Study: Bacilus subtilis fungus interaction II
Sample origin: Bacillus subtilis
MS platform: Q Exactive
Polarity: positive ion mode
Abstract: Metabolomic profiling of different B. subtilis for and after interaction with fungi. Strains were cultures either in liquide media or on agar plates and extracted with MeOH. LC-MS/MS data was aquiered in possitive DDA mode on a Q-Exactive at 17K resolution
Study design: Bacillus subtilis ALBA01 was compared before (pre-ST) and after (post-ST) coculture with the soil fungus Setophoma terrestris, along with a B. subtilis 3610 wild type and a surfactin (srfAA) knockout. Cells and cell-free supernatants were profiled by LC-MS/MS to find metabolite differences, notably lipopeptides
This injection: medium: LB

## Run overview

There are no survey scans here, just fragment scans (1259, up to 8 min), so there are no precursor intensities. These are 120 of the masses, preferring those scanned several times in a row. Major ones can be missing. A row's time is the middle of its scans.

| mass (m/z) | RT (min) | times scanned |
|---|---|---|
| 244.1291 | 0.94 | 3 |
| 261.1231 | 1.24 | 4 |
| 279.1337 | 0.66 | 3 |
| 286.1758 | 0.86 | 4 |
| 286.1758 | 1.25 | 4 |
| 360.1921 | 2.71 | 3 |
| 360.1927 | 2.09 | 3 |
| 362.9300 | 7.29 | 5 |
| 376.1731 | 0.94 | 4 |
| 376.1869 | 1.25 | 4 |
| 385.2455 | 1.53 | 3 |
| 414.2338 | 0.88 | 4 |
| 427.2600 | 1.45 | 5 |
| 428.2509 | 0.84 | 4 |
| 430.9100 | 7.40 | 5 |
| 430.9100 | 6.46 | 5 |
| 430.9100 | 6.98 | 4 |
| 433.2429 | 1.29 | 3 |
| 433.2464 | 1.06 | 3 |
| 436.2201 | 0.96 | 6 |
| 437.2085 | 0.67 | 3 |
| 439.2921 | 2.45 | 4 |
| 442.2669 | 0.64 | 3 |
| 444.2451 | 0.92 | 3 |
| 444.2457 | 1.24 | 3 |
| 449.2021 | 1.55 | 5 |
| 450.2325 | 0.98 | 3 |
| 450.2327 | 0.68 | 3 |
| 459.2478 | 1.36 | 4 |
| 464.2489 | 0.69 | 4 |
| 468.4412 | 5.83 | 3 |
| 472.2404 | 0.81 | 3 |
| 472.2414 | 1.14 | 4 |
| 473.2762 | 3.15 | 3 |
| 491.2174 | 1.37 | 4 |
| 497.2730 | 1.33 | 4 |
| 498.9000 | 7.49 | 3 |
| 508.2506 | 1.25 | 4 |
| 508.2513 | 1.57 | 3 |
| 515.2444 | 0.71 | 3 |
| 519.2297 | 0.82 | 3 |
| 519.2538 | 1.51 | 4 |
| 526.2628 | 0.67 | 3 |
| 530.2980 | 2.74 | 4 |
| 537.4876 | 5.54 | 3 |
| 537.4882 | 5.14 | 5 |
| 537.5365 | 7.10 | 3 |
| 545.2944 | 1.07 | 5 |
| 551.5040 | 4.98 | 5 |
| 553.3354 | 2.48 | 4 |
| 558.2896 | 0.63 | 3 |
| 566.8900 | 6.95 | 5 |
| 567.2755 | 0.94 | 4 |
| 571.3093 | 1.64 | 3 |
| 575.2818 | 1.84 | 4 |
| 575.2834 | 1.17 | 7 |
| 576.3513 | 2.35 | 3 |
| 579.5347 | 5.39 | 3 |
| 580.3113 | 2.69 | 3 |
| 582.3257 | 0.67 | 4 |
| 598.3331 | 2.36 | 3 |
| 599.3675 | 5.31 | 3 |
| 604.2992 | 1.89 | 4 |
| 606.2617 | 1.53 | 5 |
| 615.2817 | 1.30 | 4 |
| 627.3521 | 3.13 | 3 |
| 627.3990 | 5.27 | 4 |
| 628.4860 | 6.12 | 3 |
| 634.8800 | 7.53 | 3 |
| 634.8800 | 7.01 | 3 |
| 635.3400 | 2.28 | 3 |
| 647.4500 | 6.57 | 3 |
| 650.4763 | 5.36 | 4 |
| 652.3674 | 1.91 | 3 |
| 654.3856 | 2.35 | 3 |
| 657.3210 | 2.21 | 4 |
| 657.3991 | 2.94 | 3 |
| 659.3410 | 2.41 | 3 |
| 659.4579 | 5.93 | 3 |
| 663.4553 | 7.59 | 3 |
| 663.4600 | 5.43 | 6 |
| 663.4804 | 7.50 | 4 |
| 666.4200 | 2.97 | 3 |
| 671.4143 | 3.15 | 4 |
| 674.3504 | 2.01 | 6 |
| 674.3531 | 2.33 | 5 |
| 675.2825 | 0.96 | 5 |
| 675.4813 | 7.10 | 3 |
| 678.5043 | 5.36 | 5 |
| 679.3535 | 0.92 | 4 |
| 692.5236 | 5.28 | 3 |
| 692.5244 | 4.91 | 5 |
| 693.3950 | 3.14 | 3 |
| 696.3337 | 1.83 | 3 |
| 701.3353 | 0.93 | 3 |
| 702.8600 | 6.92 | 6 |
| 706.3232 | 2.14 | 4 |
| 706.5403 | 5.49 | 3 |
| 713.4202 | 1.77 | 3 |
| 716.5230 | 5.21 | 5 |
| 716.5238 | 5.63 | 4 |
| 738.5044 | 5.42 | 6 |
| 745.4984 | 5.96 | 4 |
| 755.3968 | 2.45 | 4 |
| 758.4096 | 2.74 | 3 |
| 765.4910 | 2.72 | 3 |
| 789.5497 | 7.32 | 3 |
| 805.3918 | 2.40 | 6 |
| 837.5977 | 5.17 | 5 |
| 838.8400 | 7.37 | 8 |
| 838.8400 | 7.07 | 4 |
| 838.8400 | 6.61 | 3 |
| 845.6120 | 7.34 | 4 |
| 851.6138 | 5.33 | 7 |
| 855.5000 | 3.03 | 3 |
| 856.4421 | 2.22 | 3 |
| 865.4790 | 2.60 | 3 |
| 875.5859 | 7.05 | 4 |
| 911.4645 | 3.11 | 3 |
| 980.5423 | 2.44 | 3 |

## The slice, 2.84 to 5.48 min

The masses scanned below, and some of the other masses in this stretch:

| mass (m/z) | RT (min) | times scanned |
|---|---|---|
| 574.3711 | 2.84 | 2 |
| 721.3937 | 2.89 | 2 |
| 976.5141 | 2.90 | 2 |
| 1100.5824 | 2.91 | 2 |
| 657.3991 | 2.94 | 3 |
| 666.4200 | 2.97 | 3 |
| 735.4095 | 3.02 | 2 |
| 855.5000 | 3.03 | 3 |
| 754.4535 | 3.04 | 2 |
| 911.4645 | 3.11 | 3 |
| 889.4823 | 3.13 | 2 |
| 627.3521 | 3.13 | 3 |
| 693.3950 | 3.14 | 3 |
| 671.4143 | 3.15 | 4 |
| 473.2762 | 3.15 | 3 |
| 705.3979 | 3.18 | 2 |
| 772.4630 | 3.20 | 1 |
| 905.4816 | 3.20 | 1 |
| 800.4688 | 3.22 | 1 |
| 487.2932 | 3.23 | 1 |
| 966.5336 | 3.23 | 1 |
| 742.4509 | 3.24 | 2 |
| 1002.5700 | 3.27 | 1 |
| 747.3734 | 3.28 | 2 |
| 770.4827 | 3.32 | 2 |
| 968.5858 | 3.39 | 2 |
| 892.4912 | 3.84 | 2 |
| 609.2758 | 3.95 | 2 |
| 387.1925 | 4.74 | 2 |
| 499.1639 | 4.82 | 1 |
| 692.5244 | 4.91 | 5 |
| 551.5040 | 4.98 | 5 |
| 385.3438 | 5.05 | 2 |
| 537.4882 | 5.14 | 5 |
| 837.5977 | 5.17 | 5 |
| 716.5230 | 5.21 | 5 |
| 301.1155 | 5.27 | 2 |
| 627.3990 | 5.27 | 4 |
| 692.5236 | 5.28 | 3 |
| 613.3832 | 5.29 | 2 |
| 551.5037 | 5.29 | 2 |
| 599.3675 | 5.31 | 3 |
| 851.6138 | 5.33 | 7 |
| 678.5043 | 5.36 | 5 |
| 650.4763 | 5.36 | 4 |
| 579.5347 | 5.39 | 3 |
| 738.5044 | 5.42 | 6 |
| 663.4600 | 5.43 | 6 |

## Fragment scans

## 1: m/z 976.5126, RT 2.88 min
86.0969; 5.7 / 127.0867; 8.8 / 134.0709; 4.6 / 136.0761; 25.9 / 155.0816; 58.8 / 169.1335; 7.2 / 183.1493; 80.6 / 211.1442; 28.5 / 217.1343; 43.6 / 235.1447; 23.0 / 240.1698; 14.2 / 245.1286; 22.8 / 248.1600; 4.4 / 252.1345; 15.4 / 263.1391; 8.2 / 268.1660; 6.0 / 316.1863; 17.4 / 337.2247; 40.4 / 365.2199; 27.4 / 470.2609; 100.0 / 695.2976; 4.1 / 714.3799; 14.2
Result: Tentative composition C49H70N9O12+. Confidence 0.59.
Peaks:
  86.0969 C5H12N+
  127.0867 C6H11N2O+
  134.0709 C7H8N3+
  136.0761 C8H10NO+
  155.0816 C7H11N2O2+
  169.1335 C9H17N2O+
  183.1493 C10H19N2O+
  211.1442 C11H19N2O2+
  217.1343 C13H17N2O+
  235.1447 C13H19N2O2+
  245.1286 C14H17N2O2+
  252.1345 C12H18N3O3+
  268.1660 C13H22N3O3+

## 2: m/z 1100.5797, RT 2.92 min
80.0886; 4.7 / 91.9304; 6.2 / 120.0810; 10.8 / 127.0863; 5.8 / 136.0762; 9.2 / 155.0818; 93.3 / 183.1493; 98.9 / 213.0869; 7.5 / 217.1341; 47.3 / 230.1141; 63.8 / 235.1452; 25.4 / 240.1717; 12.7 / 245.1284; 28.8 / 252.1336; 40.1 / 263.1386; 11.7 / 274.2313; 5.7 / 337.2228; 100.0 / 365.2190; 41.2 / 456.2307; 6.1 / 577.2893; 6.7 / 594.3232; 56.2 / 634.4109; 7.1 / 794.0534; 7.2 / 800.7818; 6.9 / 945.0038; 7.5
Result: [M+H]+ of C55H77N11O13; a weak lead is CCC(C)C(NC(=O)C1CCCN1C(=O)CNC(=O)C1CCCN1C(=O)C(Cc1ccccc1)NC(=O)C1CCCN1C(=O)C(Cc1ccc(O)cc1)NC(=O)C(N)C(C)C)C(=O)N1CCCC1C(=O)NC(CC(N)=O)C(=O)O or something close to it. Confidence 0.51.
Peaks:
  120.0810 C8H10N+
  127.0863 C6H11N2O+
  136.0762 C8H10NO+
  155.0818 C7H11N2O2+
  183.1493 C10H19N2O+
  217.1341 C13H17N2O+
  235.1452 C13H19N2O2+
  240.1717 C12H22N3O2+
Candidates for C55H77N11O13 [M+H]+, with the chance of each:
  CCC(C)C(NC(=O)C1CCCN1C(=O)CNC(=O)C1CCCN1C(=O)C(Cc1ccccc1)NC(=O)C1CCCN1C(=O)C(Cc1ccc(O)cc1)NC(=O)C(N)C(C)C)C(=O)N1CCCC1C(=O)NC(CC(N)=O)C(=O)O (0.20)
  none of these (0.80)

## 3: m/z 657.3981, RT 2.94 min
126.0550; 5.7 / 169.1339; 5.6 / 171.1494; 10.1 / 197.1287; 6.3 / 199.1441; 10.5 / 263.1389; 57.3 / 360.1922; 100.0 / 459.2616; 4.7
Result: Likely CC(C)C(N)C(=O)NC(C(=O)NC(C(=O)N1CCCC1C(=O)N1CCCC1C(=O)NC(Cc1ccccc1)C(=O)O)C(C)C)C(C)C or a close isomer (C34H52N6O7, [M+H]+). Confidence 0.72.
Peaks:
  126.0550 C6H8NO2+
  169.1339 C9H17N2O+
  171.1494 C9H19N2O+
  197.1287 C10H17N2O2+
  199.1441 C10H19N2O2+
  263.1389 C14H19N2O3+
  360.1922 C19H26N3O4+
  459.2616 C24H35N4O5+ (loss of C10H18N2O2)

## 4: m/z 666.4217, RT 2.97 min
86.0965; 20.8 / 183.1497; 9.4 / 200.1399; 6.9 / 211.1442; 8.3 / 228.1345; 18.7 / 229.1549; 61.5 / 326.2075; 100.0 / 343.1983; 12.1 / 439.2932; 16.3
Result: Ion C32H56N7O8+, likely [M+H]+ of C32H55N7O8; structure open. Confidence 0.73.
Peaks:
  86.0965 C5H12N+
  183.1497 C10H19N2O+
  200.1399 C9H18N3O2+
  211.1442 C11H19N2O2+
  228.1345 C10H18N3O3+
  229.1549 C11H21N2O3+
  343.1983 C15H27N4O5+

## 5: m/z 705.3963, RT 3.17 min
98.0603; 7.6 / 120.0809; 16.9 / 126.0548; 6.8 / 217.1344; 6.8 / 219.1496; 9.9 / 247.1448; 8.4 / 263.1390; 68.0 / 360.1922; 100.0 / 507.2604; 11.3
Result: Ion C38H53N6O7+, likely [M+H]+ of C38H52N6O7; structure open. Confidence 0.79.
Peaks:
  98.0603 C5H8NO+
  120.0809 C8H10N+
  126.0548 C6H8NO2+
  217.1344 C13H17N2O+
  219.1496 C13H19N2O+
  247.1448 C14H19N2O2+
  263.1390 C14H19N2O3+
  360.1922 C19H26N3O4+

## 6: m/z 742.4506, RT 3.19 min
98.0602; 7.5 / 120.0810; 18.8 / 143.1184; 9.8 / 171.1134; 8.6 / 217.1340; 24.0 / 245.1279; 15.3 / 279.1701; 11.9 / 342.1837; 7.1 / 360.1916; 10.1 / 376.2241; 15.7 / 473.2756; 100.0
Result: Ion C38H60N7O8+, likely [M+H]+ of C38H59N7O8; structure open. Confidence 0.89. Likely class: Polypeptides. A better scan would help confirm this.
Peaks:
  98.0602 C5H8NO+
  120.0810 C8H10N+
  143.1184 C7H15N2O+
  171.1134 C8H15N2O2+
  217.1340 C13H17N2O+
  245.1279 C14H17N2O2+
  279.1701 C15H23N2O3+
Candidates for C38H59N7O8 [M+H]+, with the chance of each:
  CCC(C)C(NC(=O)C(NC(=O)C1CCCN1C(=O)C(Cc1ccccc1)NC(=O)C1CCCN1C(=O)CN)C(C)CC)C(=O)NC(C(=O)O)C(C)C (0.39)
  CCC(C)C(NC(=O)C1CCCN1C(=O)C(Cc1ccccc1)NC(=O)C1CCCN1C(=O)CN)C(=O)NC(CC(C)C)C(=O)NC(C(=O)O)C(C)C (0.10)
  none of these (0.51)

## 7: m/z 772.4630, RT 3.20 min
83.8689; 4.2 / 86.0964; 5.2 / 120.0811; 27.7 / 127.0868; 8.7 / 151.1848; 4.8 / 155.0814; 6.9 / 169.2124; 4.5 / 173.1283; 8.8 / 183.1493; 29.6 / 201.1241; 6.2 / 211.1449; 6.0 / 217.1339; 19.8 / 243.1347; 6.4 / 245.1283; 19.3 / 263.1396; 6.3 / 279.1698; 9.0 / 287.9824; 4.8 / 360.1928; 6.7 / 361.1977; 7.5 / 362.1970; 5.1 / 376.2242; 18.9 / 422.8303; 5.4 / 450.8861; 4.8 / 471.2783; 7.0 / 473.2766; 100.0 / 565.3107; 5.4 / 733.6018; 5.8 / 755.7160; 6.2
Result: Ion C39H62N7O9+, likely [M+H]+ of C39H61N7O9; structure open. Confidence 0.84. Likely class: Polypeptides.
Peaks:
  86.0964 C5H12N+
  120.0811 C8H10N+
  127.0868 C6H11N2O+
  155.0814 C7H11N2O2+
  173.1283 C8H17N2O2+
  183.1493 C10H19N2O+
  201.1241 C9H17N2O3+
  211.1449 C11H19N2O2+
  217.1339 C13H17N2O+
  245.1283 C14H17N2O2+
  263.1396 C14H19N2O3+
  279.1698 C15H23N2O3+

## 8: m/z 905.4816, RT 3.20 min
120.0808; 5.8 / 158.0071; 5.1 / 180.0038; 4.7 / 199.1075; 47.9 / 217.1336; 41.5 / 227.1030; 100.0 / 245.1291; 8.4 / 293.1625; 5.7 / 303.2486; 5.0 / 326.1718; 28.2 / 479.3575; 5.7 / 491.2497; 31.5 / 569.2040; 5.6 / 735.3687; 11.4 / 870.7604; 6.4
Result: [M+H]+ of C46H64N8O11; a weak lead is CC(NC(=O)C(N)C(C)C)C(=O)N1CCCC1C(=O)NC(Cc1ccccc1)C(=O)N1CCCC1C(=O)NC(CCC(=O)O)C(=O)NC(C(=O)NC(Cc1ccccc1)C(=O)O)C(C)C or something close to it. Confidence 0.52.
Peaks:
  120.0808 C8H10N+
  199.1075 C9H15N2O3+
  217.1336 C13H17N2O+
  245.1291 C14H17N2O2+
  303.2486 C13H31N6O2+
Candidates for C46H64N8O11 [M+H]+, with the chance of each:
  CC(NC(=O)C(N)C(C)C)C(=O)N1CCCC1C(=O)NC(Cc1ccccc1)C(=O)N1CCCC1C(=O)NC(CCC(=O)O)C(=O)NC(C(=O)NC(Cc1ccccc1)C(=O)O)C(C)C (0.24)
  none of these (0.76)

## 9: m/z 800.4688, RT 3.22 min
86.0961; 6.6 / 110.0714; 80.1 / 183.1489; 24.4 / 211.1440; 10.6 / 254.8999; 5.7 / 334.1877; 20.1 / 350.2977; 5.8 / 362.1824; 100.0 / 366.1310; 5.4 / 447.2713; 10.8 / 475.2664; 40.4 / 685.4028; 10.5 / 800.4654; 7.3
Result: Ion C39H62N9O9+, likely [M+H]+ of C39H61N9O9; structure open. Confidence 0.89.
Peaks:
  86.0961 C5H12N+
  110.0714 C5H8N3+
  183.1489 C10H19N2O+
  211.1440 C11H19N2O2+
  350.2977 C13H36N9O2+
  800.4654 precursor

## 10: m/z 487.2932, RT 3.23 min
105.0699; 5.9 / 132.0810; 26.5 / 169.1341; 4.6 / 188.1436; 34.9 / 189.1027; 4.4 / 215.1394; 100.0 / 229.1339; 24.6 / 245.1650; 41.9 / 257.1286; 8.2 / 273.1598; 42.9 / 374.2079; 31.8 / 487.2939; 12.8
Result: Ion C26H39N4O5+, likely [M+H]+ of C26H38N4O5; structure open. Confidence 0.78.
Peaks:
  105.0699 C8H9+
  132.0810 C9H10N+
  169.1341 C9H17N2O+
  188.1436 C13H18N+
  189.1027 C11H13N2O+
  215.1394 C10H19N2O3+
  229.1339 C14H17N2O+
  245.1650 C15H21N2O+
  257.1286 C15H17N2O2+
  273.1598 C16H21N2O2+
  374.2079 C20H28N3O4+ (loss of C6H11NO)
  487.2939 precursor

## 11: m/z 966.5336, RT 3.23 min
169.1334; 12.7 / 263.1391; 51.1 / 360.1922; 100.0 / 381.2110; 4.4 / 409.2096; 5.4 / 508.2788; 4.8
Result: Ion C48H72N9O12+, likely [M+H]+ of C48H71N9O12; structure open. Confidence 0.73.
Peaks:
  169.1334 C9H17N2O+

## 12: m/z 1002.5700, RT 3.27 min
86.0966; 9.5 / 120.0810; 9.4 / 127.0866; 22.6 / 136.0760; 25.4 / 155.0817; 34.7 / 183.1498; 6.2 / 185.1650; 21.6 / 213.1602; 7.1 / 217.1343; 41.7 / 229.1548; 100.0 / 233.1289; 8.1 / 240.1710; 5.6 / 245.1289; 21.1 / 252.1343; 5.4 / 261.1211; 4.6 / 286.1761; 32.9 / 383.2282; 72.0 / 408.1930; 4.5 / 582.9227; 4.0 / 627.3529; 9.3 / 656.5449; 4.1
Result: Ion C52H76N9O11+, likely [M+H]+ of C52H75N9O11; structure open. Confidence 0.82.
Peaks:
  86.0966 C5H12N+
  120.0810 C8H10N+
  127.0866 C6H11N2O+
  136.0760 C8H10NO+
  155.0817 C7H11N2O2+
  183.1498 C10H19N2O+
  185.1650 C10H21N2O+
  213.1602 C11H21N2O2+
  217.1343 C13H17N2O+
  229.1548 C11H21N2O3+
  233.1289 C13H17N2O2+
  240.1710 C12H22N3O2+
  245.1289 C14H17N2O2+

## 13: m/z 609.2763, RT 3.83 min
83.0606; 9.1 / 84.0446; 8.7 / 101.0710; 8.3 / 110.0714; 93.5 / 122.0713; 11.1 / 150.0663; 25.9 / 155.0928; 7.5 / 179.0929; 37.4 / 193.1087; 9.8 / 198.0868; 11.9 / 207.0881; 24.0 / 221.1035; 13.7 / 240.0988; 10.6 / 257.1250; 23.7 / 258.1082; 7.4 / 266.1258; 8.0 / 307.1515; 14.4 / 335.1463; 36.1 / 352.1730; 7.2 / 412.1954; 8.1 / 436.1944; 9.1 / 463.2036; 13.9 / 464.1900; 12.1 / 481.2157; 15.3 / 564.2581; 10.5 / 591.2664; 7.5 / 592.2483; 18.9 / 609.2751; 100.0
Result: Ion C24H37N10O9+, likely [M+H]+ of C24H36N10O9; structure open. Confidence 0.79.
Peaks:
  83.0606 C4H7N2+
  84.0446 C4H6NO+
  101.0710 C4H9N2O+
  110.0714 C5H8N3+
  122.0713 C6H8N3+
  150.0663 C7H8N3O+
  155.0928 C6H11N4O+
  564.2581 C23H34N9O8+ (loss of CH3NO)
  591.2664 C24H35N10O8+ (loss of H2O)
  592.2483 C24H34N9O9+ (loss of NH3)
  609.2751 precursor

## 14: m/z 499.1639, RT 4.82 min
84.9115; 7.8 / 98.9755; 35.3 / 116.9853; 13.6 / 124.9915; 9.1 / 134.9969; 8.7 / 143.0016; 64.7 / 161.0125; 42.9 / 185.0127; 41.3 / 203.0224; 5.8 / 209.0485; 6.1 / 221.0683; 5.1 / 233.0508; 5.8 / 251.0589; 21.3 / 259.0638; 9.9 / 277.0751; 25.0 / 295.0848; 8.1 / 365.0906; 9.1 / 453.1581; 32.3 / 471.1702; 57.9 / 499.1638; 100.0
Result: Mass differences fit CO to 471.1702, CH2O2 to 453.1581. Tentative formulas, best first: C26H28ClN2O6+, score 0.09. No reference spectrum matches.

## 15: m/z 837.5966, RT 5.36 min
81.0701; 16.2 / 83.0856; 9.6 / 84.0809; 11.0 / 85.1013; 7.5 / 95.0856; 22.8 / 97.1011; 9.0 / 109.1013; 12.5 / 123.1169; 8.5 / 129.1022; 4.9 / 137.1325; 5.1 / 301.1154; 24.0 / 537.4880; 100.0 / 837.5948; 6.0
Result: Ion C43H86N2O11P+, likely [M+H]+ of C43H85N2O11P; structure open. Confidence 0.82.
Peaks:
  81.0701 C6H9+
  83.0856 C6H11+
  84.0809 C5H10N+
  85.1013 C6H13+
  95.0856 C7H11+
  97.1011 C7H13+
  109.1013 C8H13+
  123.1169 C9H15+
  129.1022 C6H13N2O+
  137.1325 C10H17+
  837.5948 precursor
Candidates for C43H85N2O11P [M+H]+, with the chance of each:
  CCCCCCCCCCCCCCCC(=O)OC(COC(=O)CCCCCCCCCCCCCC)COP(=O)(O)OCC(O)COC(=O)C(N)CCCCN (0.17)
  CCCCCCCCCCCCCCCC(=O)OCC(COP(=O)(O)OCC(O)COC(=O)C(N)CCCCN)OC(=O)CCCCCCCCCCCCCC (in silico) (0.06)
  none of these (0.77)

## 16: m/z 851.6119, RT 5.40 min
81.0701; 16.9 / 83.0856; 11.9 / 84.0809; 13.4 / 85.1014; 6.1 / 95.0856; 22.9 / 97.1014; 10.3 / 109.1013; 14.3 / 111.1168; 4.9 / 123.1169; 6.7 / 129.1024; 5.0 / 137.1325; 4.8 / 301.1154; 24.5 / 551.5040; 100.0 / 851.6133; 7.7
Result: Ion C44H88N2O11P+, likely [M+H]+ of C44H87N2O11P; structure open. Confidence 0.91. Likely class: Glycerophospholipids.
Peaks:
  81.0701 C6H9+
  83.0856 C6H11+
  84.0809 C5H10N+
  85.1014 C6H13+
  95.0856 C7H11+
  97.1014 C7H13+
  109.1013 C8H13+
  111.1168 C8H15+
  123.1169 C9H15+
  129.1024 C6H13N2O+
  137.1325 C10H17+
  851.6133 precursor
Candidates for C44H87N2O11P [M+H]+, with the chance of each:
  CCC(C)CCCCCCCCCCCCC(=O)OCC(COP(=O)(O)OCC(O)COC(=O)C(N)CCCCN)OC(=O)CCCCCCCCCCC(C)CC (0.29)
  CCCCCCCCCCCCCCCC(=O)OCC(COP(=O)(O)OCC(O)COC(=O)C(N)CCCCN)OC(=O)CCCCCCCCCCCCCCC (0.17)
  CCCCCCCCCCCCCCCCC(=O)OCC(COP(=O)(O)OCC(O)COC(=O)C(N)CCCCN)OC(=O)CCCCCCCCCCCCCC (0.13)
  none of these (0.41)

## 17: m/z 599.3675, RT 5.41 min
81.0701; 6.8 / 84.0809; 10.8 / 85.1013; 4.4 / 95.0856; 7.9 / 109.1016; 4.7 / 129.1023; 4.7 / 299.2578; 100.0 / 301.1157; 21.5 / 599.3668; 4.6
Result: By mass alone: 84.0809 C5H10N+, 81.0701 C6H9+. No confident formula. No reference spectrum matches.

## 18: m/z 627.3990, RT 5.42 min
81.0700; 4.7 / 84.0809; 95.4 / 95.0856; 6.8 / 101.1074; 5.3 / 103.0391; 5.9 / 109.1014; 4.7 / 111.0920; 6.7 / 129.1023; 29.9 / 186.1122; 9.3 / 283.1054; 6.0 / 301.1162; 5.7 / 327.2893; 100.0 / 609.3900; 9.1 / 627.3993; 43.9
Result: By mass alone: 111.0920 C6H11N2+, 103.0391 C4H7O3+, 101.1074 C5H13N2+, 84.0809 C5H10N+. Tentative formulas, best first: C29H60N2O10P+, score 0.13; C36H55N2O7+, score 0.09. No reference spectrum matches.

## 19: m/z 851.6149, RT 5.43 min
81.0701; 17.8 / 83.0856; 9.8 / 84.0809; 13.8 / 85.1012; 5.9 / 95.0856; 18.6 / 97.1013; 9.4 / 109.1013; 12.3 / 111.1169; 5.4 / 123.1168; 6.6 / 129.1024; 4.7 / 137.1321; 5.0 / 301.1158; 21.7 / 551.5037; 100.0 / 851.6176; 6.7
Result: Ion C44H88N2O11P+, likely [M+H]+ of C44H87N2O11P; structure open. Confidence 0.91.
Peaks:
  81.0701 C6H9+
  83.0856 C6H11+
  84.0809 C5H10N+
  85.1012 C6H13+
  95.0856 C7H11+
  97.1013 C7H13+
  109.1013 C8H13+
  111.1169 C8H15+
  123.1168 C9H15+
  129.1024 C6H13N2O+
  137.1321 C10H17+
  851.6176 precursor
Candidates for C44H87N2O11P [M+H]+, with the chance of each:
  CCC(C)CCCCCCCCCCCCC(=O)OCC(COP(=O)(O)OCC(O)COC(=O)C(N)CCCCN)OC(=O)CCCCCCCCCCC(C)CC (0.29)
  CCCCCCCCCCCCCCCC(=O)OCC(COP(=O)(O)OCC(O)COC(=O)C(N)CCCCN)OC(=O)CCCCCCCCCCCCCCC (0.17)
  CCCCCCCCCCCCCCCCC(=O)OCC(COP(=O)(O)OCC(O)COC(=O)C(N)CCCCN)OC(=O)CCCCCCCCCCCCCC (0.13)
  none of these (0.41)

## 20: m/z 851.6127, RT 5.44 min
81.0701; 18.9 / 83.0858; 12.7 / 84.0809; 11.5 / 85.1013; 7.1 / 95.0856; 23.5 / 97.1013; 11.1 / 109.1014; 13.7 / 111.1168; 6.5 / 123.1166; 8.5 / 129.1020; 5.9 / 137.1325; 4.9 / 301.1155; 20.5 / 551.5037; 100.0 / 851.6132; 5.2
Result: Ion C44H88N2O11P+, likely [M+H]+ of C44H87N2O11P; structure open. Confidence 0.91.
Peaks:
  81.0701 C6H9+
  83.0858 C6H11+
  84.0809 C5H10N+
  85.1013 C6H13+
  95.0856 C7H11+
  97.1013 C7H13+
  109.1014 C8H13+
  111.1168 C8H15+
  123.1166 C9H15+
  129.1020 C6H13N2O+
  137.1325 C10H17+
  851.6132 precursor
Candidates for C44H87N2O11P [M+H]+, with the chance of each:
  CCC(C)CCCCCCCCCCCCC(=O)OCC(COP(=O)(O)OCC(O)COC(=O)C(N)CCCCN)OC(=O)CCCCCCCCCCC(C)CC (0.29)
  CCCCCCCCCCCCCCCC(=O)OCC(COP(=O)(O)OCC(O)COC(=O)C(N)CCCCN)OC(=O)CCCCCCCCCCCCCCC (0.17)
  CCCCCCCCCCCCCCCCC(=O)OCC(COP(=O)(O)OCC(O)COC(=O)C(N)CCCCN)OC(=O)CCCCCCCCCCCCCC (0.13)
  none of these (0.41)

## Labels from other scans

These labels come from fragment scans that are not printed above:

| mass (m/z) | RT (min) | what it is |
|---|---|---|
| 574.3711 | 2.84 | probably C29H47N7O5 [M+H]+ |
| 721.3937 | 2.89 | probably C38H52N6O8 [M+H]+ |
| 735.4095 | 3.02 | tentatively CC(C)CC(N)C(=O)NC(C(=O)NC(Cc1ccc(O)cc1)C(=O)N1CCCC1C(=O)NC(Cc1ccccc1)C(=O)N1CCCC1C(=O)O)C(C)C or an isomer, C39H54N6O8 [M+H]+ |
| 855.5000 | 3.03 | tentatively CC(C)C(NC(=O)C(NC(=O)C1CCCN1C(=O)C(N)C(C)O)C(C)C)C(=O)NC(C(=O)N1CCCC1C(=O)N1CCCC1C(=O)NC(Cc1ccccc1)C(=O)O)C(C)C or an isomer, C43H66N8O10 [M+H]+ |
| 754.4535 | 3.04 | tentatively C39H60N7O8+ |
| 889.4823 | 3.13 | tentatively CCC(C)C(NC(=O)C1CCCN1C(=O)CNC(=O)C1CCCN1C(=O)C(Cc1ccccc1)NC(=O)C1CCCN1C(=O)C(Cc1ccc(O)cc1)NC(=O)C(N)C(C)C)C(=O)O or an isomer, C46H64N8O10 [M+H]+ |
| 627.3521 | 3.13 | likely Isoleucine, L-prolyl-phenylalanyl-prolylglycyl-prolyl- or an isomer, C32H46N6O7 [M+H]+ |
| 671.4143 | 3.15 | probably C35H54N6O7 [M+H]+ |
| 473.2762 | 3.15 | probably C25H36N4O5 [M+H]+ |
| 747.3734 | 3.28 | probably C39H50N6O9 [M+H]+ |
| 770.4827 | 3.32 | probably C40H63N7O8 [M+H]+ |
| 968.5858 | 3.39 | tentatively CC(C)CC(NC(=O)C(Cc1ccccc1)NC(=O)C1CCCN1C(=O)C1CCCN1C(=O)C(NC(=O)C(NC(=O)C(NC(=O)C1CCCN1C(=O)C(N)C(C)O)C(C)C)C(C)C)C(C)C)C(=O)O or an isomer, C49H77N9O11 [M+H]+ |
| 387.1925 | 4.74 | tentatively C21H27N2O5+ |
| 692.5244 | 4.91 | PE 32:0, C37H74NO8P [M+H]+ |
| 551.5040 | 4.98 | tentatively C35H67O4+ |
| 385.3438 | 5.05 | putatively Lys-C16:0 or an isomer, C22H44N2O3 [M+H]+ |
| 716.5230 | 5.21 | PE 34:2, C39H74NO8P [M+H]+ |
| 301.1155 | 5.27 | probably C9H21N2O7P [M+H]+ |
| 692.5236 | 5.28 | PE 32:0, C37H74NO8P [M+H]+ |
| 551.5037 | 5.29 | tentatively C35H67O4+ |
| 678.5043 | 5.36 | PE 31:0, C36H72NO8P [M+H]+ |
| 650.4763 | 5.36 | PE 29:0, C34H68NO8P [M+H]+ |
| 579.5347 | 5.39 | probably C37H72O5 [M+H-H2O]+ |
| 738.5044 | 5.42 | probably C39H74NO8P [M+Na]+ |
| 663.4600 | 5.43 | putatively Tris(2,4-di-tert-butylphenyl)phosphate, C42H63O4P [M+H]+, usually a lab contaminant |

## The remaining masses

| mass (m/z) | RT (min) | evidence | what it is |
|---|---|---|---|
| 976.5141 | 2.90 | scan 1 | tentatively C49H70N9O12+ |
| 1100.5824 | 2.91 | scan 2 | tentatively CCC(C)C(NC(=O)C1CCCN1C(=O)CNC(=O)C1CCCN1C(=O)C(Cc1ccccc1)NC(=O)C1CCCN1C(=O)C(Cc1ccc(O)cc1)NC(=O)C(N)C(C)C)C(=O)N1CCCC1C(=O)NC(CC(N)=O)C(=O)O or an isomer, C55H77N11O13 [M+H]+ |
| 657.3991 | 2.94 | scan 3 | likely CC(C)C(N)C(=O)NC(C(=O)NC(C(=O)N1CCCC1C(=O)N1CCCC1C(=O)NC(Cc1ccccc1)C(=O)O)C(C)C)C(C)C or an isomer, C34H52N6O7 [M+H]+ |
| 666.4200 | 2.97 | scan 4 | probably C32H55N7O8 [M+H]+ |
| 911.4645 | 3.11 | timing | probably [M+Na]+ of the molecule that gives 889.4823 (C46H64N8O10) |
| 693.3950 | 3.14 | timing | probably [M+Na]+ of the molecule that gives 671.4143 (C35H54N6O7) |
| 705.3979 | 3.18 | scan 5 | probably C38H52N6O7 [M+H]+ |
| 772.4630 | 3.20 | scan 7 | probably C39H61N7O9 [M+H]+ |
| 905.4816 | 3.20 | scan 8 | tentatively CC(NC(=O)C(N)C(C)C)C(=O)N1CCCC1C(=O)NC(Cc1ccccc1)C(=O)N1CCCC1C(=O)NC(CCC(=O)O)C(=O)NC(C(=O)NC(Cc1ccccc1)C(=O)O)C(C)C or an isomer, C46H64N8O11 [M+H]+ |
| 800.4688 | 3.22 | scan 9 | probably C39H61N9O9 [M+H]+ |
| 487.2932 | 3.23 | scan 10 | probably C26H38N4O5 [M+H]+ |
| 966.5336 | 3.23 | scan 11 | probably C48H71N9O12 [M+H]+ |
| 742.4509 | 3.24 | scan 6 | probably C38H59N7O8 [M+H]+ |
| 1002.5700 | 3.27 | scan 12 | probably C52H75N9O11 [M+H]+ |
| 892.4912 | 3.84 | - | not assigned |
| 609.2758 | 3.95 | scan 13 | probably C24H36N10O9 [M+H]+ |
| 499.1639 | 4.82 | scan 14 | not assigned |
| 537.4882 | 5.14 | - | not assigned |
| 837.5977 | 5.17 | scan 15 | probably C43H85N2O11P [M+H]+ |
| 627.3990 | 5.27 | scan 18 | not assigned |
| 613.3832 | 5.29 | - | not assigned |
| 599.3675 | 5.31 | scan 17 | not assigned |
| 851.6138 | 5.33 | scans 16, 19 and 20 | probably C44H87N2O11P [M+H]+ |

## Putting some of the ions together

- At 3.13 min, 2 masses probably come from one molecule, tentatively CCC(C)C(NC(=O)C1CCCN1C(=O)CNC(=O)C1CCCN1C(=O)C(Cc1ccccc1)NC(=O)C1CCCN1C(=O)C(Cc1ccc(O)cc1)NC(=O)C(N)C(C)C)C(=O)O or an isomer (C46H64N8O10): 889.4823 [M+H]+ and 911.4645 [M+Na]+.
- At 3.15 min, 2 masses probably come from one molecule, C35H54N6O7: 671.4143 [M+H]+ and 693.3950 [M+Na]+.